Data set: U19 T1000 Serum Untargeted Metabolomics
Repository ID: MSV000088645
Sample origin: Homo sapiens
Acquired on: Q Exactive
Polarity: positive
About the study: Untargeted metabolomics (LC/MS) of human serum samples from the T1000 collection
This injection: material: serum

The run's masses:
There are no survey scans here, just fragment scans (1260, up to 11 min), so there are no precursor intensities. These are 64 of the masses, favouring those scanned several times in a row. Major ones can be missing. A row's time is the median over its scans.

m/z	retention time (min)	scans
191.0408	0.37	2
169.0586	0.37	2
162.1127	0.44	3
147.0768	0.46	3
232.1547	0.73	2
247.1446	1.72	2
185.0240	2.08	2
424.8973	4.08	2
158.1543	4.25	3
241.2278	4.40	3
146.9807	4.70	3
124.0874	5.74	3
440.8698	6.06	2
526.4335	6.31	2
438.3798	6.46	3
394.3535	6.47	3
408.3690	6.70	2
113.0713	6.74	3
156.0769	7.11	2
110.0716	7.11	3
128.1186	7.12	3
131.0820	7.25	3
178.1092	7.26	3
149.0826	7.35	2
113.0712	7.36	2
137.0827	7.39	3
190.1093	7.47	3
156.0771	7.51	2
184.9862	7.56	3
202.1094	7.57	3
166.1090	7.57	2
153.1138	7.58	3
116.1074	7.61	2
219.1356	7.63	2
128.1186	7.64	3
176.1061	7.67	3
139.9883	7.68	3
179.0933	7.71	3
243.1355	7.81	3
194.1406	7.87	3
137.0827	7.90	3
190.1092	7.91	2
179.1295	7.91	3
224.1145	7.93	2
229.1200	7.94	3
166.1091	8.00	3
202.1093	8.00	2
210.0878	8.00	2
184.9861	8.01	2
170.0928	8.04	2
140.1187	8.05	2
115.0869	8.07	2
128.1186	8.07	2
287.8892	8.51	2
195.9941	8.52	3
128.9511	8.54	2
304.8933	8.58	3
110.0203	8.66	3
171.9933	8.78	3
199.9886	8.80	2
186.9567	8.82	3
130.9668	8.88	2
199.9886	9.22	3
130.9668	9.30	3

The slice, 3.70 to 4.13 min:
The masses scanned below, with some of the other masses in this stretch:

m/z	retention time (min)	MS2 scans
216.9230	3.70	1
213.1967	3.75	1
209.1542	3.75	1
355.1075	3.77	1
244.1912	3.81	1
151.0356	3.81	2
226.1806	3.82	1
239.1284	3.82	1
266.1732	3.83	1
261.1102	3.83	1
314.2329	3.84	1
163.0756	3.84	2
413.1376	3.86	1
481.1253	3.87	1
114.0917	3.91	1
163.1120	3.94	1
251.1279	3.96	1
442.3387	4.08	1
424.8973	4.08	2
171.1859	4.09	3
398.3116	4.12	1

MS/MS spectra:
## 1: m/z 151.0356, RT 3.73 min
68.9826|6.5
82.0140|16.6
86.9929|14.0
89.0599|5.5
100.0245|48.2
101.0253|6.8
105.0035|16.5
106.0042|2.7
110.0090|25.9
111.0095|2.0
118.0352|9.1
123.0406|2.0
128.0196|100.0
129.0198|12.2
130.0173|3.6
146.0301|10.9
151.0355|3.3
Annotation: Probably not a sample metabolite as such: magnesium adduct ion, MgC5H7N2O2+.

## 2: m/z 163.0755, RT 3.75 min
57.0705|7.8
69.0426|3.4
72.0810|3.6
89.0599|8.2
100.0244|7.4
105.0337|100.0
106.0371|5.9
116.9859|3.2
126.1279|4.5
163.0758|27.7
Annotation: Ion formula C10H11O2+; adduct and structure open.
Possible structures (probability): 3-hydroxypropyl benzoate, O=C(OCCCO)c1ccccc1 as [M+H-H2O]+ (0.05); Benzoylacetone, CC(=O)CC(=O)c1ccccc1 as [M+H]+ (0.05); Allyl benzoate, C=CCOC(=O)c1ccccc1 as [M+H]+ (0.04); not listed (0.86)
Peak assignments: m/z 163.0758 precursor; m/z 105.0337 C7H5O+ loss of C3H6O

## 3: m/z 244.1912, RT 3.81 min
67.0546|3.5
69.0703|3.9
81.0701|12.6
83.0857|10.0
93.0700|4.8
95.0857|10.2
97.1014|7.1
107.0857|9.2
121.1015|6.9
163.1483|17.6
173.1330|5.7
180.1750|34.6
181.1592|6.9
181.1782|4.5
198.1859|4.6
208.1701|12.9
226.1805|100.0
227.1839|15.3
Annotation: C13H26NO3+; most likely C13H25NO3 as [M+H]+. No structure assigned. Class: Fatty Acyls.
Possible structures for C13H25NO3 [M+H]+ (probability): 13-amino-13-oxotridecanoic acid, NC(=O)CCCCCCCCCCCC(=O)O (in silico) (0.21); not listed (0.79)
Peak assignments: m/z 226.1805 C13H24NO2+ loss of H2O; m/z 208.1701 C13H22NO+ loss of 2 H2O; m/z 198.1859 C12H24NO+ loss of CH2O2; m/z 181.1592 C12H21O+ loss of CH5NO2; m/z 180.1750 C12H22N+ loss of CH2O2 + H2O; m/z 173.1330 C13H17+; m/z 163.1483 C12H19+; m/z 121.1015 C9H13+; m/z 107.0857 C8H11+; m/z 97.1014 C7H13+; m/z 95.0857 C7H11+; m/z 93.0700 C7H9+; m/z 83.0857 C6H11+; m/z 81.0701 C6H9+

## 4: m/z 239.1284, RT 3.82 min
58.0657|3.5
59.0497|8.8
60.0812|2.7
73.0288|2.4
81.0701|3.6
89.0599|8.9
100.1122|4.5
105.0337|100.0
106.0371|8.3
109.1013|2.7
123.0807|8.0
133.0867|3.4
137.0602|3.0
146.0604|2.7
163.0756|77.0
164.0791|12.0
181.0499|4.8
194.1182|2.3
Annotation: C13H19O4+; most likely C13H18O4 as [M+H]+. No structure assigned.
Possible structures for C13H18O4 [M+H]+ (probability): 2-[2-(2-methoxyethoxy)ethoxy]-1-phenylethanone, COCCOCCOCC(=O)c1ccccc1 (0.14); 1-(2-hydroxypropoxy)propan-2-yl benzoate, CC(O)COCC(C)OC(=O)c1ccccc1 (0.09); not listed (0.77)
Peak assignments: m/z 181.0499 C9H9O4+ loss of C4H10; m/z 163.0756 C10H11O2+ loss of C3H8O2; m/z 123.0807 C8H11O+; m/z 105.0337 C7H5O+; m/z 89.0599 C4H9O2+; m/z 59.0497 C3H7O+

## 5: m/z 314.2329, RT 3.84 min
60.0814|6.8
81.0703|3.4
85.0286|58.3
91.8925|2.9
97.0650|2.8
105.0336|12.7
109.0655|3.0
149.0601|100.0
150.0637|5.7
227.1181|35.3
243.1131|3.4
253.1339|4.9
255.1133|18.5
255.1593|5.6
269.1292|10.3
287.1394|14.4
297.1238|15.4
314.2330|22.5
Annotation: [M+H]+ of CAR 10:1, C17H31NO4 (rule-based lipid annotation). The chain is known only by its carbons and double bonds.
Peak assignments: m/z 314.2330 precursor; m/z 255.1593 C14H23O4+ loss of C3H9N; m/z 149.0601 C9H9O2+; m/z 105.0336 C7H5O+; m/z 85.0286 C4H5O2+; m/z 60.0814 C3H10N+

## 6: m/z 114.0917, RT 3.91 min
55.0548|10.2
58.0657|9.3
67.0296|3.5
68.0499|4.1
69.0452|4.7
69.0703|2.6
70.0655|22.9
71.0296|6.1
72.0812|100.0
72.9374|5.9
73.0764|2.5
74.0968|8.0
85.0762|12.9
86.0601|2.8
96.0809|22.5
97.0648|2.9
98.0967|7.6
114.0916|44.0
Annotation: Ion formula C6H12NO+; adduct and structure open.
Peak assignments: m/z 114.0916 precursor; m/z 96.0809 C6H10N+ loss of H2O; m/z 72.0812 C4H10N+ loss of C2H2O; m/z 70.0655 C4H8N+ loss of C2H4O; m/z 68.0499 C4H6N+ loss of C2H6O; m/z 58.0657 C3H8N+ loss of C3H4O; m/z 55.0548 C4H7+ loss of C2H5NO

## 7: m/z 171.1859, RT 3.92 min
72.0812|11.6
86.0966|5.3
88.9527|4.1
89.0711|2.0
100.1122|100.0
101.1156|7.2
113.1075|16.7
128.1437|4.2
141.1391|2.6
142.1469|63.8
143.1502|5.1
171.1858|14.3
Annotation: C10H23N2+; most likely C10H22N2 as [M+H]+. No structure assigned.
Possible structures for C10H22N2 [M+H]+ (probability): N,N,N',N'-tetraethylethene-1,2-diamine, CCN(C=CN(CC)CC)CC (0.17); not listed (0.83)
Peak assignments: m/z 171.1858 precursor; m/z 128.1437 C8H18N+ loss of C2H5N; m/z 113.1075 C6H13N2+ loss of C4H10; m/z 100.1122 C6H14N+ loss of C4H9N; m/z 86.0966 C5H12N+ loss of C5H11N; m/z 72.0812 C4H10N+ loss of C6H13N

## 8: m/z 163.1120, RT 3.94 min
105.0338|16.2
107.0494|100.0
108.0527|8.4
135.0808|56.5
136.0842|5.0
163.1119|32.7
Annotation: Ion formula C11H15O+; adduct and structure open.
Possible structures for C11H16O2 [M+H-H2O]+ (probability): 1-(4-ethoxyphenyl)propan-1-ol, CCOc1ccc(C(O)CC)cc1 (0.18); not listed (0.82)
Peak assignments: m/z 163.1119 precursor; m/z 135.0808 C9H11O+ loss of C2H4; m/z 107.0494 C7H7O+ loss of C4H8; m/z 105.0338 C7H5O+ loss of C4H10

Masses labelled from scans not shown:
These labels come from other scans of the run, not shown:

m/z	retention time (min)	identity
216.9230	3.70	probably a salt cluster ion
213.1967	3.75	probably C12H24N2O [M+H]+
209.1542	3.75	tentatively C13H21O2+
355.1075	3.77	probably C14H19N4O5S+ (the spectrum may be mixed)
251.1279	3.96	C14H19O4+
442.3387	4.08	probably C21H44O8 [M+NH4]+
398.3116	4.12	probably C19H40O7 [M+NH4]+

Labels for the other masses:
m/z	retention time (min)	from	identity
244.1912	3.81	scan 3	probably C13H25NO3 [M+H]+
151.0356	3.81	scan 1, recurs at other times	probably a magnesium adduct ion (perhaps background, or a peak's tail)
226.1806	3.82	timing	probably [M+H-H2O]+ of the molecule that gives 244.1912 (C13H25NO3)
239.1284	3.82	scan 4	probably C13H18O4 [M+H]+
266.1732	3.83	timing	probably [M+Na]+ of the molecule that gives 244.1912 (C13H25NO3)
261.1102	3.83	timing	probably [M+Na]+ of the molecule that gives 239.1284 (C13H18O4)
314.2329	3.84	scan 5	CAR 10:1, C17H31NO4 [M+H]+
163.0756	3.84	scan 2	C10H11O2+
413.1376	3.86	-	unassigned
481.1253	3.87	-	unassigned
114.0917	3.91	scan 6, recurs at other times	C6H12NO+ (perhaps background, or a peak's tail)
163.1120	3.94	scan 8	C11H15O+
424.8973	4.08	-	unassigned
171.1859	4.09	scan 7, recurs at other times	probably C10H22N2 [M+H]+ (perhaps background, or a peak's tail)

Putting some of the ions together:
- At 3.81 min, 3 masses probably come from one molecule, C13H25NO3: 244.1912 [M+H]+, 266.1732 [M+Na]+ and 226.1806 [M+H-H2O]+.
- At 3.82 min, 2 masses probably come from one molecule, C13H18O4: 239.1284 [M+H]+ and 261.1102 [M+Na]+.